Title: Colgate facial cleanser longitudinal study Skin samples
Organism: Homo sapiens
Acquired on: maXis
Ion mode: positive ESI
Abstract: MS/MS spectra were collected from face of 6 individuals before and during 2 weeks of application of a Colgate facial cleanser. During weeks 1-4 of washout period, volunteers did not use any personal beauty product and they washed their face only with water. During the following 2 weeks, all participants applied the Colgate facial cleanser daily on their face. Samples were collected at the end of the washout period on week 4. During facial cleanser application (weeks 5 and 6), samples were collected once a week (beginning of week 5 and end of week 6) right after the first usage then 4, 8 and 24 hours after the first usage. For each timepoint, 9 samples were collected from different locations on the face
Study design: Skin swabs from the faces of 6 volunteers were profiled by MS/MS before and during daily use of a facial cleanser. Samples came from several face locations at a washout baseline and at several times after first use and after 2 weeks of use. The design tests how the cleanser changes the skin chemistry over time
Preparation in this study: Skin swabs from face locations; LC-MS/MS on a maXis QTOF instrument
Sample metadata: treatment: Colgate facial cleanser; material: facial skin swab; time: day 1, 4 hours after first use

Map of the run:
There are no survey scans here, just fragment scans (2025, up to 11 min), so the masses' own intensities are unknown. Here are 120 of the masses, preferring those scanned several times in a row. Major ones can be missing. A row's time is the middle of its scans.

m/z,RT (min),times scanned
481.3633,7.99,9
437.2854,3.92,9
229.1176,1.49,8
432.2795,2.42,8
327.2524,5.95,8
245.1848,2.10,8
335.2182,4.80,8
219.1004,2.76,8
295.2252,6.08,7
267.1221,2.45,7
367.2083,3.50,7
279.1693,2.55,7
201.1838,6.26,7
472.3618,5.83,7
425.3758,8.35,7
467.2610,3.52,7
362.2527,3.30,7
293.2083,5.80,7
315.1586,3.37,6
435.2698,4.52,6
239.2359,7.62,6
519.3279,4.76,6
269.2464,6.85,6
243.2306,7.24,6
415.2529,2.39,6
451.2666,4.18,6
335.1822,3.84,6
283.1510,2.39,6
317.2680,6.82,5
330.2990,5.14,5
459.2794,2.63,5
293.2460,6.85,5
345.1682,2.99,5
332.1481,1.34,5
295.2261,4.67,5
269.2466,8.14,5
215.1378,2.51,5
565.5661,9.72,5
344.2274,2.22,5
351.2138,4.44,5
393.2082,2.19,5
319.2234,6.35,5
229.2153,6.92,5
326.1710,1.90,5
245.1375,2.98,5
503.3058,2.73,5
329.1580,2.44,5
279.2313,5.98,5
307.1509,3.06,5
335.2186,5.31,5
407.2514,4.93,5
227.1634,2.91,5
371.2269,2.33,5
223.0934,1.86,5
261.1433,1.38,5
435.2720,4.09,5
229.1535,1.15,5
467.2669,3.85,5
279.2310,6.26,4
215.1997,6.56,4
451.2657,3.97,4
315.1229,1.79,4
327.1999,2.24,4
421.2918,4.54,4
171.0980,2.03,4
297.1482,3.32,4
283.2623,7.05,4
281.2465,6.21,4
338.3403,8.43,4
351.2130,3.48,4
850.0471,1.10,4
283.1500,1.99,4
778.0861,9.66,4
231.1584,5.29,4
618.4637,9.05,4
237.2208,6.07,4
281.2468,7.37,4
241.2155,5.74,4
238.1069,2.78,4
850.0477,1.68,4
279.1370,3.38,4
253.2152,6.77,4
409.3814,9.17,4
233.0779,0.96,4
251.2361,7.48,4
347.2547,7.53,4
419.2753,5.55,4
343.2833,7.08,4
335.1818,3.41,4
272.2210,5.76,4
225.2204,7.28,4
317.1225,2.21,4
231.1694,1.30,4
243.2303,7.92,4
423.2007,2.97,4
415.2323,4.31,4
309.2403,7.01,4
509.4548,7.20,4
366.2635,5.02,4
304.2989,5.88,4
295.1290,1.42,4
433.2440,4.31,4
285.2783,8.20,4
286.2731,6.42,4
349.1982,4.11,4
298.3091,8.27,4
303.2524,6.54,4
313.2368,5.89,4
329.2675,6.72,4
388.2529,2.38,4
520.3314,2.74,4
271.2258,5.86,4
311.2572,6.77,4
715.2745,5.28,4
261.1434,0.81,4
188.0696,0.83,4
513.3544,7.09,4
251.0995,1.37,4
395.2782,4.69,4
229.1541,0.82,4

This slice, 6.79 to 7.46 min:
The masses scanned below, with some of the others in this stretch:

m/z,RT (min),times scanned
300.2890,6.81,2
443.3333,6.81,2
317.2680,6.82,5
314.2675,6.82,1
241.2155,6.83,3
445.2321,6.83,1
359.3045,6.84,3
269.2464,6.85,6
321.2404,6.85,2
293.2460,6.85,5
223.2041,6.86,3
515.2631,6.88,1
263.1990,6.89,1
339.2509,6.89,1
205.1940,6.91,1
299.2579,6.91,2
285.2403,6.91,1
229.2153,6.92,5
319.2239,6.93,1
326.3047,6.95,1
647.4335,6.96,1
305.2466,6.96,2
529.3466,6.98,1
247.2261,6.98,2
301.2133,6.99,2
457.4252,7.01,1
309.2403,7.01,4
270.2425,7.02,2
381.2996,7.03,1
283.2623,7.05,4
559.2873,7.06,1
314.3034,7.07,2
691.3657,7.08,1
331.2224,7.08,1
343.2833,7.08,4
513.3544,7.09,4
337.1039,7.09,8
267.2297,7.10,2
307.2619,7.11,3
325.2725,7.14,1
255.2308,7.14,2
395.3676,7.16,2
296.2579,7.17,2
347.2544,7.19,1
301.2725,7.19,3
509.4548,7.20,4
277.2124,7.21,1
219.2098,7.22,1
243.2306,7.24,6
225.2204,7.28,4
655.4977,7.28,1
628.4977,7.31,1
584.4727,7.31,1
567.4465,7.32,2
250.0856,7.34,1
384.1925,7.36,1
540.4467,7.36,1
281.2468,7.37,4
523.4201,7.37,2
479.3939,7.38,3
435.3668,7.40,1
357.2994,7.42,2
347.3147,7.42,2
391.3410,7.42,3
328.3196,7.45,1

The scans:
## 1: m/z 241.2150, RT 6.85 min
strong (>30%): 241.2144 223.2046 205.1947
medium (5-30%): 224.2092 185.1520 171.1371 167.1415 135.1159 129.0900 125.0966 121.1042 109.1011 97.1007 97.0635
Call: Likely formula C15H28O2 ([M+H]+, ion C15H29O2+).
Peak assignments:
- m/z 97.0635 C6H9O+
- m/z 97.1007 C7H13+
- m/z 109.1011 C8H13+
- m/z 125.0966 C8H13O+
- m/z 129.0900 C7H13O2+
- m/z 167.1415 C11H19O+ (loss of C4H10O)
- m/z 171.1371 C10H19O2+ (loss of C5H10)
- m/z 185.1520 C11H21O2+ (loss of C4H8)
- m/z 205.1947 C15H25+ (loss of 2 H2O)
- m/z 223.2046 C15H27O+ (loss of H2O)
- m/z 241.2144 C15H29O2+ (precursor)

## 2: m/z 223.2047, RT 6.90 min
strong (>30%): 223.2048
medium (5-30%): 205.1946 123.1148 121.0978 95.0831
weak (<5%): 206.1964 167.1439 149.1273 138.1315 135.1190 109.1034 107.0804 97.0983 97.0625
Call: Comes out with scan 1, and together they fit one molecule, C15H28O2, as [M+H]+ there and [M+H-H2O]+ here. That would make the ion C15H27O+.

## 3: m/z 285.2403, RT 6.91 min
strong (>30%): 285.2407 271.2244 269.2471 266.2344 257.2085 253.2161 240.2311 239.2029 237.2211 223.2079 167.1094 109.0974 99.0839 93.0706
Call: Ion formula C17H33O3+; adduct and structure open. A better scan would help confirm this. Some main peaks are unassigned, so the spectrum may be mixed.

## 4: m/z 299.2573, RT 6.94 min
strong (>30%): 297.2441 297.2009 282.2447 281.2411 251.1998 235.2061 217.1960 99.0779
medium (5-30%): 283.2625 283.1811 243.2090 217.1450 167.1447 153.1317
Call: Ion formula C18H35O3+; adduct and structure open.

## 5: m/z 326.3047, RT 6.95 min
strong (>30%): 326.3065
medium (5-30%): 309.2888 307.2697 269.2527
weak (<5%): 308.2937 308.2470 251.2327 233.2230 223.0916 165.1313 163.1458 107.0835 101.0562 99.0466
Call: Ion formula C20H40NO2+; adduct and structure open.

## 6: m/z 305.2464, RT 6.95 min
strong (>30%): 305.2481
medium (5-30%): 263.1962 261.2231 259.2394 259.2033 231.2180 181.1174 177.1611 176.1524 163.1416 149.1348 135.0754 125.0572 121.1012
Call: Ion formula C20H33O2+; adduct and structure open.

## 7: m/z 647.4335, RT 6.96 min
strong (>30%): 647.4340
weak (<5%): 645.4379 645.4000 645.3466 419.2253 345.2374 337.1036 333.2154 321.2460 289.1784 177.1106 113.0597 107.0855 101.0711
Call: Ion formula C32H64NaO11+; adduct and structure open. Another ion of the same compound would help confirm this.

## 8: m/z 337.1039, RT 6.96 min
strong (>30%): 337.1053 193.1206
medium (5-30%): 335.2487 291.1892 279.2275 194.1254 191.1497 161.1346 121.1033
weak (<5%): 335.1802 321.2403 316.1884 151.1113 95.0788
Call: Formula: undetermined. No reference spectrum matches.

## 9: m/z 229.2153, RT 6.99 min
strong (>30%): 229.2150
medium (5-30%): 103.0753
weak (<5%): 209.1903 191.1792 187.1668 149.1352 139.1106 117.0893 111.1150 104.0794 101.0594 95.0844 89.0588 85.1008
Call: Likely the lipid FA 14:0 (C14H28O2, [M+H]+).
Peak assignments:
- m/z 85.1008 C6H13+
- m/z 95.0844 C7H11+
- m/z 101.0594 C5H9O2+
- m/z 103.0753 C5H11O2+
- m/z 229.2150 C14H29O2+ (precursor)

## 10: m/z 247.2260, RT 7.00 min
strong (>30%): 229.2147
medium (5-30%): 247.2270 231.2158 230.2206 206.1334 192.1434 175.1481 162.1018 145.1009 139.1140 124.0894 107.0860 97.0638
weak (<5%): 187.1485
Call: Best ion formula, uncertain: C14H31O3+. A better scan would help confirm this.
Peak assignments:
- m/z 97.0638 C6H9O+
- m/z 107.0860 C8H11+
- m/z 229.2147 C14H29O2+ (loss of H2O)
- m/z 247.2270 C14H31O3+ (precursor)

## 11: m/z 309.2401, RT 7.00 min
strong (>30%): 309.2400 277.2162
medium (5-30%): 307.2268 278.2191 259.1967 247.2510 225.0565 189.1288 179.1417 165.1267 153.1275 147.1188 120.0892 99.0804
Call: Best ion formula, uncertain: C19H33O3+.

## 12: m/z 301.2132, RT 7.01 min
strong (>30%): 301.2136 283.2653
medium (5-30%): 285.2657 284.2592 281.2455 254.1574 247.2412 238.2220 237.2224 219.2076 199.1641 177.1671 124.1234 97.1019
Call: Ion formula C18H30NaO2+; adduct and structure open. Another ion of the same compound would help confirm this.

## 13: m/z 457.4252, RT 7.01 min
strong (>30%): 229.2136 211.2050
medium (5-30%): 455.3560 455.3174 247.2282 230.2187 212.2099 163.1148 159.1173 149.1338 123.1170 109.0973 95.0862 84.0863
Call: Best ion formula, uncertain: C28H57O4+. A better scan would help confirm this.
Peak assignments:
- m/z 95.0862 C7H11+
- m/z 123.1170 C9H15+
- m/z 159.1173 C12H15+
- m/z 211.2050 C14H27O+
- m/z 247.2282 C14H31O3+

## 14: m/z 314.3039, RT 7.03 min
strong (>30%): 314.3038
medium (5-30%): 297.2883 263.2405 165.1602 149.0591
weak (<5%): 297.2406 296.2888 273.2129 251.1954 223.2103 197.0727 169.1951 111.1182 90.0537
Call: Best ion formula, uncertain: C19H40NO2+.

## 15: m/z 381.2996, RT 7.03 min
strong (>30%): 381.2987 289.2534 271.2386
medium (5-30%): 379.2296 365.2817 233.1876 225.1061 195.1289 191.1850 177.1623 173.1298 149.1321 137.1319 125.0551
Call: Best ion formula, uncertain: C23H41O4+.
Peak assignments:
- m/z 137.1319 C10H17+
- m/z 149.1321 C11H17+
- m/z 177.1623 C13H21+
- m/z 289.2534 C20H33O+ (loss of C3H8O3)
- m/z 381.2987 C23H41O4+ (precursor)

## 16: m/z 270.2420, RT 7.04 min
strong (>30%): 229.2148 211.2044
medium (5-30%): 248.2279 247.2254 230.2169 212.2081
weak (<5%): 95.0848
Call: Best ion formula, uncertain: C16H32NO2+.
Peak assignments:
- m/z 95.0848 C7H11+
- m/z 211.2044 C14H27O+ (loss of C2H5NO)
- m/z 229.2148 C14H29O2+ (loss of C2H3N)

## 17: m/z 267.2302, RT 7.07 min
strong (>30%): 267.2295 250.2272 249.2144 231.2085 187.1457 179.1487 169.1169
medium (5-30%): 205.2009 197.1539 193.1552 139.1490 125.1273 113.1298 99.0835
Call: Likely formula C17H30O2 ([M+H]+, ion C17H31O2+).

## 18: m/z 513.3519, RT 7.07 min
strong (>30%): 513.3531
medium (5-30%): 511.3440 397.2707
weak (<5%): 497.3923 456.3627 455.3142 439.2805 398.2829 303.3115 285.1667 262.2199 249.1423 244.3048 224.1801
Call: Best ion formula, uncertain: C30H50NaO5+. A better scan would help confirm this.

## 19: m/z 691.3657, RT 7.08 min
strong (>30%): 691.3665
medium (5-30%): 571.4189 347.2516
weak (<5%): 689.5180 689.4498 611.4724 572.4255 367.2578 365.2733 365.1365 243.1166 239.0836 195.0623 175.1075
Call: Best ion formula, uncertain: C35H56NaO12+. A better scan would help confirm this.

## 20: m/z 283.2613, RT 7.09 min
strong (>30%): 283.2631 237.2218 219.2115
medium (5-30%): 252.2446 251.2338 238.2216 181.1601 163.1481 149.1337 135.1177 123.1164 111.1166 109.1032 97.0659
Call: Likely formula C18H34O2 ([M+H]+, ion C18H35O2+).
Peak assignments:
- m/z 97.0659 C6H9O+
- m/z 111.1166 C8H15+
- m/z 123.1164 C9H15+
- m/z 135.1177 C10H15+
- m/z 219.2115 C16H27+
- m/z 237.2218 C16H29O+ (loss of C2H6O)
- m/z 283.2631 C18H35O2+ (precursor)

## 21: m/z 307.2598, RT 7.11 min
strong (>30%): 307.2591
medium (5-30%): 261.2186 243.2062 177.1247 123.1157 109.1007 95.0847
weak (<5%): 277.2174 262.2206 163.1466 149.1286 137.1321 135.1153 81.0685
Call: Losses from the precursor: C2H6O to 261.2186. Formula: undetermined. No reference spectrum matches.

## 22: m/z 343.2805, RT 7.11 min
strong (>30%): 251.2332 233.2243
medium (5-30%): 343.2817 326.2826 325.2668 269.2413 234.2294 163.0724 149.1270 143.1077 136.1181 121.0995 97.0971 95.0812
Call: Ion formula C20H39O4+; adduct and structure open. A better scan would help confirm this. Some main peaks are unassigned, so the spectrum may be mixed.

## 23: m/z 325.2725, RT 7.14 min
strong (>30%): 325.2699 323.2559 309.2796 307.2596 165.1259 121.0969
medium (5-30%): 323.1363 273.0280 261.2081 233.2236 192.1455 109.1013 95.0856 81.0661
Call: Low-mass fragments fit 109.1013 C8H13+, 95.0856 C7H11+. Formula: undetermined. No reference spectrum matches.

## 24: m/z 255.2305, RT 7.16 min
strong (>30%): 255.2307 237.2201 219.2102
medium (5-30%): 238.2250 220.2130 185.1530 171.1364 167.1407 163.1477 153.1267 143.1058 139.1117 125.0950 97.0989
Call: Ion formula C16H31O2+; adduct and structure open.
Peak assignments:
- m/z 125.0950 C8H13O+
- m/z 139.1117 C9H15O+
- m/z 143.1058 C8H15O2+
- m/z 153.1267 C10H17O+
- m/z 171.1364 C10H19O2+ (loss of C6H12)
- m/z 185.1530 C11H21O2+ (loss of C5H10)
- m/z 219.2102 C16H27+ (loss of 2 H2O)
- m/z 237.2201 C16H29O+ (loss of H2O)
- m/z 255.2307 C16H31O2+ (precursor)

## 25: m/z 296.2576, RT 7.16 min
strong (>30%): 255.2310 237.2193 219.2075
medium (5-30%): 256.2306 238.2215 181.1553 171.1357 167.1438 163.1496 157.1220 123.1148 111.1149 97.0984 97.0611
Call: Best ion formula, uncertain: C18H34NO2+. A better scan would help confirm this.
Peak assignments:
- m/z 157.1220 C9H17O2+
- m/z 167.1438 C11H19O+
- m/z 237.2193 C16H29O+ (loss of C2H5NO)
- m/z 255.2310 C16H31O2+ (loss of C2H3N)

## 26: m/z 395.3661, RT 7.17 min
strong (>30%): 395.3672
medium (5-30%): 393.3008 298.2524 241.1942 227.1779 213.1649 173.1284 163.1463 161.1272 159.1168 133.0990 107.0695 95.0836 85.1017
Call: Best ion formula, uncertain: C29H47+.

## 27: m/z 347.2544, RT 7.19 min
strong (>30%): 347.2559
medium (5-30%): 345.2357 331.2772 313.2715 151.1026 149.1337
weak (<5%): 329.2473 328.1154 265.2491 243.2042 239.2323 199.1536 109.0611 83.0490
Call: Best ion formula, uncertain: C20H36NaO3+. Another ion of the same compound would help confirm this.

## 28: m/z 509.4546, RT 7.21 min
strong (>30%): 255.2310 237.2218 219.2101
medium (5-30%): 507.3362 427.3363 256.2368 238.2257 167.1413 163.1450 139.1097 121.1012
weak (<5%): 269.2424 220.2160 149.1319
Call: Ion formula C32H61O4+; adduct and structure open.
Peak assignments:
- m/z 121.1012 C9H13+
- m/z 149.1319 C11H17+
- m/z 219.2101 C16H27+
- m/z 237.2218 C16H29O+
- m/z 255.2310 C16H31O2+

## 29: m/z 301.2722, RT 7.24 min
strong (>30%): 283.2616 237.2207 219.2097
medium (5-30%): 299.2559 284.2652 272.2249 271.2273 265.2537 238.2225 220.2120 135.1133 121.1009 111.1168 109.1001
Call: Likely formula C18H36O3 ([M+H]+, ion C18H37O3+).
Possible structures for C18H36O3 [M+H]+ (probability):
- ethyl 16-hydroxyhexadecanoate, CCOC(=O)CCCCCCCCCCCCCCCO: 0.06
- ethyl 3-hydroxyhexadecanoate, CCCCCCCCCCCCCC(O)CC(=O)OCC: 0.05
- not listed: 0.89
Peak assignments:
- m/z 109.1001 C8H13+
- m/z 111.1168 C8H15+
- m/z 121.1009 C9H13+
- m/z 219.2097 C16H27+
- m/z 237.2207 C16H29O+
- m/z 265.2537 C18H33O+ (loss of 2 H2O)
- m/z 271.2273 C16H31O3+ (loss of C2H6)
- m/z 283.2616 C18H35O2+ (loss of H2O)

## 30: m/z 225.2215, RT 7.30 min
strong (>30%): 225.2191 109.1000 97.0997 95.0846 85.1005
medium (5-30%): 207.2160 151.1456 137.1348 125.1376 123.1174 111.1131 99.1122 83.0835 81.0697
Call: Ion formula C15H29O+; adduct and structure open.
Peak assignments:
- m/z 81.0697 C6H9+
- m/z 85.1005 C6H13+
- m/z 95.0846 C7H11+
- m/z 97.0997 C7H13+
- m/z 109.1000 C8H13+
- m/z 123.1174 C9H15+
- m/z 225.2191 C15H29O+ (precursor)

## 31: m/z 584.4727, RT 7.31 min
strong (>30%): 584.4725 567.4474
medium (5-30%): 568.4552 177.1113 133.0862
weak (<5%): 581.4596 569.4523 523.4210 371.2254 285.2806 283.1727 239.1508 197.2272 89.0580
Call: Likely formula C30H62O9 ([M+NH4]+, ion C30H66NO9+).
Possible structures for C30H62O9 [M+NH4]+ (probability):
- CCCCCCCCCCCCCCOCCOCCOCCOCCOCCOCCOCCOCCO: 0.51
- not listed: 0.49
Peak assignments:
- m/z 133.0862 C6H13O3+
- m/z 177.1113 C8H17O4+
- m/z 197.2272 C14H29+
- m/z 283.1727 C12H27O7+
- m/z 285.2806 C18H37O2+
- m/z 371.2254 C16H35O9+
- m/z 523.4210 C28H59O8+ (loss of C2H7NO)
- m/z 567.4474 C30H63O9+ (loss of NH3)
- m/z 584.4725 C30H66NO9+ (precursor)

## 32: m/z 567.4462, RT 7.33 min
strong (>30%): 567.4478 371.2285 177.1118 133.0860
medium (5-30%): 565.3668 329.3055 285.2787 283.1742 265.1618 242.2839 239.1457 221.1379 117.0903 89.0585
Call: Comes out with scan 31, and the two masses fit one molecule, C30H62O9, as [M+NH4]+ there and [M+H]+ here. So this ion is probably C30H63O9+.
Possible structures for C30H62O9 [M+H]+ (probability):
- CCCCCCCCCCCCCCOCCOCCOCCOCCOCCOCCOCCOCCO: 0.49
- not listed: 0.51
Peak assignments:
- m/z 89.0585 C4H9O2+
- m/z 117.0903 C6H13O2+
- m/z 133.0860 C6H13O3+
- m/z 177.1118 C8H17O4+
- m/z 221.1379 C10H21O5+
- m/z 283.1742 C12H27O7+
- m/z 285.2787 C18H37O2+
- m/z 329.3055 C20H41O3+
- m/z 371.2285 C16H35O9+
- m/z 567.4478 C30H63O9+ (precursor)

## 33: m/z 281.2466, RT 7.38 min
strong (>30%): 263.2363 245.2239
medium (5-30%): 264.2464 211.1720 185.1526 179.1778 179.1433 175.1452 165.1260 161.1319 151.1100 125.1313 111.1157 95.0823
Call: Ion formula C18H33O2+; adduct and structure open.
Peak assignments:
- m/z 111.1157 C8H15+
- m/z 125.1313 C9H17+
- m/z 165.1260 C11H17O+
- m/z 179.1433 C12H19O+
- m/z 179.1778 C13H23+
- m/z 185.1526 C11H21O2+ (loss of C7H12)
- m/z 245.2239 C18H29+ (loss of 2 H2O)
- m/z 263.2363 C18H31O+ (loss of H2O)

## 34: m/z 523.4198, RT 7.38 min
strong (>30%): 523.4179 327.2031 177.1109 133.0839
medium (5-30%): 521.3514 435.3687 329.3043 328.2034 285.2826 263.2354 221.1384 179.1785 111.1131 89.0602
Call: Likely formula C28H58O8 ([M+H]+, ion C28H59O8+).
Possible structures for C28H58O8 [M+H]+ (probability):
- CCCCCCCCCCCCCCOCCOCCOCCOCCOCCOCCOCCO: 0.10
- not listed: 0.90
Peak assignments:
- m/z 179.1785 C13H23+
- m/z 263.2354 C18H31O+
- m/z 327.2031 C14H31O8+
- m/z 329.3043 C20H41O3+
- m/z 435.3687 C24H51O6+ (loss of C4H8O2)
- m/z 523.4179 C28H59O8+ (precursor)

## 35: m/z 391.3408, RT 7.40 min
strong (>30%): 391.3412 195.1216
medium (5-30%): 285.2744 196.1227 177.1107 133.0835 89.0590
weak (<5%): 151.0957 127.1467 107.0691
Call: Likely formula C22H46O5 ([M+H]+, ion C22H47O5+).
Possible structures for C22H46O5 [M+H]+ (probability):
- 2-[2-[2-(2-tetradecoxyethoxy)ethoxy]ethoxy]ethanol, CCCCCCCCCCCCCCOCCOCCOCCOCCO: 0.48
- not listed: 0.52
Peak assignments:
- m/z 107.0691 C4H11O3+
- m/z 127.1467 C9H19+
- m/z 151.0957 C6H15O4+
- m/z 195.1216 C8H19O5+
- m/z 391.3412 C22H47O5+ (precursor)

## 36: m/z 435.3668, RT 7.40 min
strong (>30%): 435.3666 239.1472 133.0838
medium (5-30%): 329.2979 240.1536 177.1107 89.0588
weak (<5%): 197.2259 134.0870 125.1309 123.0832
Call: Likely formula C24H50O6 ([M+H]+, ion C24H51O6+).
Possible structures for C24H50O6 [M+H]+ (probability):
- CCCCCCCCCCCCCCOCCOCCOCCOCCOCCO: 0.47
- not listed: 0.53
Peak assignments:
- m/z 125.1309 C9H17+
- m/z 197.2259 C14H29+
- m/z 239.1472 C10H23O6+
- m/z 435.3666 C24H51O6+ (precursor)

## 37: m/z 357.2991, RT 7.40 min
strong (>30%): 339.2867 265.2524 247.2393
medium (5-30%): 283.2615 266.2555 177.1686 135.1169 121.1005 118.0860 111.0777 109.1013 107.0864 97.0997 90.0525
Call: Likely formula C21H40O4 ([M+H]+, ion C21H41O4+). Likely class: Glycerolipids.
Peak assignments:
- m/z 107.0864 C8H11+
- m/z 109.1013 C8H13+
- m/z 121.1005 C9H13+
- m/z 135.1169 C10H15+
- m/z 265.2524 C18H33O+ (loss of C3H8O3)
- m/z 283.2615 C18H35O2+ (loss of C3H6O2)
- m/z 339.2867 C21H39O3+ (loss of H2O)

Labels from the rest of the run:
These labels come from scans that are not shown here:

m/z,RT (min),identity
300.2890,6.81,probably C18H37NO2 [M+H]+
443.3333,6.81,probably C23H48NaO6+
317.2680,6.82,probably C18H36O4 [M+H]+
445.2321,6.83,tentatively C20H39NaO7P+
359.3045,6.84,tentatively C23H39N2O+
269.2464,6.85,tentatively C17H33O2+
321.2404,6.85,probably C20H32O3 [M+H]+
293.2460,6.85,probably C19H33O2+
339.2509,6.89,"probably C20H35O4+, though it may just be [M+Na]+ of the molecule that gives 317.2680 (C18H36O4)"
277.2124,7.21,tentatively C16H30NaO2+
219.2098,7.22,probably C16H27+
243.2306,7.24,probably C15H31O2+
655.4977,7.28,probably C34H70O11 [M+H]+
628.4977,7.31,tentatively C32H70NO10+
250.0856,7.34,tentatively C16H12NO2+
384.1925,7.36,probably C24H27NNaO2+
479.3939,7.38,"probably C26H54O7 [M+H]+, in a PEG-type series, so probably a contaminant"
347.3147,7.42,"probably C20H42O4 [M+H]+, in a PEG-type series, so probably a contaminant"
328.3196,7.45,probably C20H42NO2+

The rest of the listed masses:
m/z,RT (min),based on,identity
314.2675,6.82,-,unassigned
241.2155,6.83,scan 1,probably C15H28O2 [M+H]+
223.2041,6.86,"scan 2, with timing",probably [M+H-H2O]+ of the molecule that gives 241.2155 (C15H28O2)
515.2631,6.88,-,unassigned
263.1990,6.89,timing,probably [M+Na]+ of the molecule that gives 241.2155 (C15H28O2)
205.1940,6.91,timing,probably [M+H-2H2O]+ of the molecule that gives 241.2155 (C15H28O2)
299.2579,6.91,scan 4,probably C18H35O3+
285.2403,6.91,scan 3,probably C17H33O3+ (the spectrum may be mixed)
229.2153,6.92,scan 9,"likely FA 14:0, C14H28O2 [M+H]+"
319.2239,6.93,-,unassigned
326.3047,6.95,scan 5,probably C20H40NO2+
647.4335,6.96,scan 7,probably C32H64NaO11+
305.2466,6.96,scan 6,probably C20H33O2+
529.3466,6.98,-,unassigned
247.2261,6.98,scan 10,tentatively C14H31O3+
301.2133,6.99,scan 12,probably C18H30NaO2+
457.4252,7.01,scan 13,tentatively C28H57O4+
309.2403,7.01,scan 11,tentatively C19H33O3+
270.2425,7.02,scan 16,tentatively C16H32NO2+
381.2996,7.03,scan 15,tentatively C23H41O4+
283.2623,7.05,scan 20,probably C18H34O2 [M+H]+
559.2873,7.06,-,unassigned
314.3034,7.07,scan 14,tentatively C19H40NO2+
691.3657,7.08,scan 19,tentatively C35H56NaO12+
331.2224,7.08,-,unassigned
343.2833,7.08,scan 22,probably C20H39O4+ (the spectrum may be mixed)
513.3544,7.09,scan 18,tentatively C30H50NaO5+
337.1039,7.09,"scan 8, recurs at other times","unassigned (perhaps background, or a peak's tail)"
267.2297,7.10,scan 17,probably C17H30O2 [M+H]+
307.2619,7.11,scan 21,unassigned
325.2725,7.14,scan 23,unassigned
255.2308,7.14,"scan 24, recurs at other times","C16H31O2+ (perhaps background, or a peak's tail)"
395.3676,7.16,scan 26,tentatively C29H47+
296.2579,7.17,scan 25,tentatively C18H34NO2+
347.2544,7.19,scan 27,tentatively C20H36NaO3+
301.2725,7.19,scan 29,probably C18H36O3 [M+H]+
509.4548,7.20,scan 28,C32H61O4+
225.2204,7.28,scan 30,C15H29O+
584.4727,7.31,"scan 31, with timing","probably [M+NH4]+ of the molecule that gives 567.4465 (C30H62O9), in a PEG-type series, so probably a contaminant"
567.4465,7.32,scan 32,"probably C30H62O9 [M+H]+, in a PEG-type series, so probably a contaminant"
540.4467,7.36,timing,"probably [M+NH4]+ of the molecule that gives 523.4201 (C28H58O8), in a PEG-type series, so probably a contaminant"
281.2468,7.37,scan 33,C18H33O2+
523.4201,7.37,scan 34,"probably C28H58O8 [M+H]+, in a PEG-type series, so probably a contaminant"
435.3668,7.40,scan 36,"probably C24H50O6 [M+H]+, in a PEG-type series, so probably a contaminant"
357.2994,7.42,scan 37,probably C21H40O4 [M+H]+
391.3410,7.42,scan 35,"probably C22H46O5 [M+H]+, in a PEG-type series, so probably a contaminant"

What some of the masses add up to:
- At 6.83 min, 4 masses probably come from one molecule, C15H28O2: 241.2155 [M+H]+, 263.1990 [M+Na]+, 223.2041 [M+H-H2O]+ and 205.1940 [M+H-2H2O]+.
- At 7.32 min, 2 masses probably come from one molecule, C30H62O9, in a PEG-type series, so probably a contaminant: 567.4465 [M+H]+ and 584.4727 [M+NH4]+.
- At 7.37 min, 2 masses probably come from one molecule, C28H58O8, in a PEG-type series, so probably a contaminant: 523.4201 [M+H]+ and 540.4467 [M+NH4]+.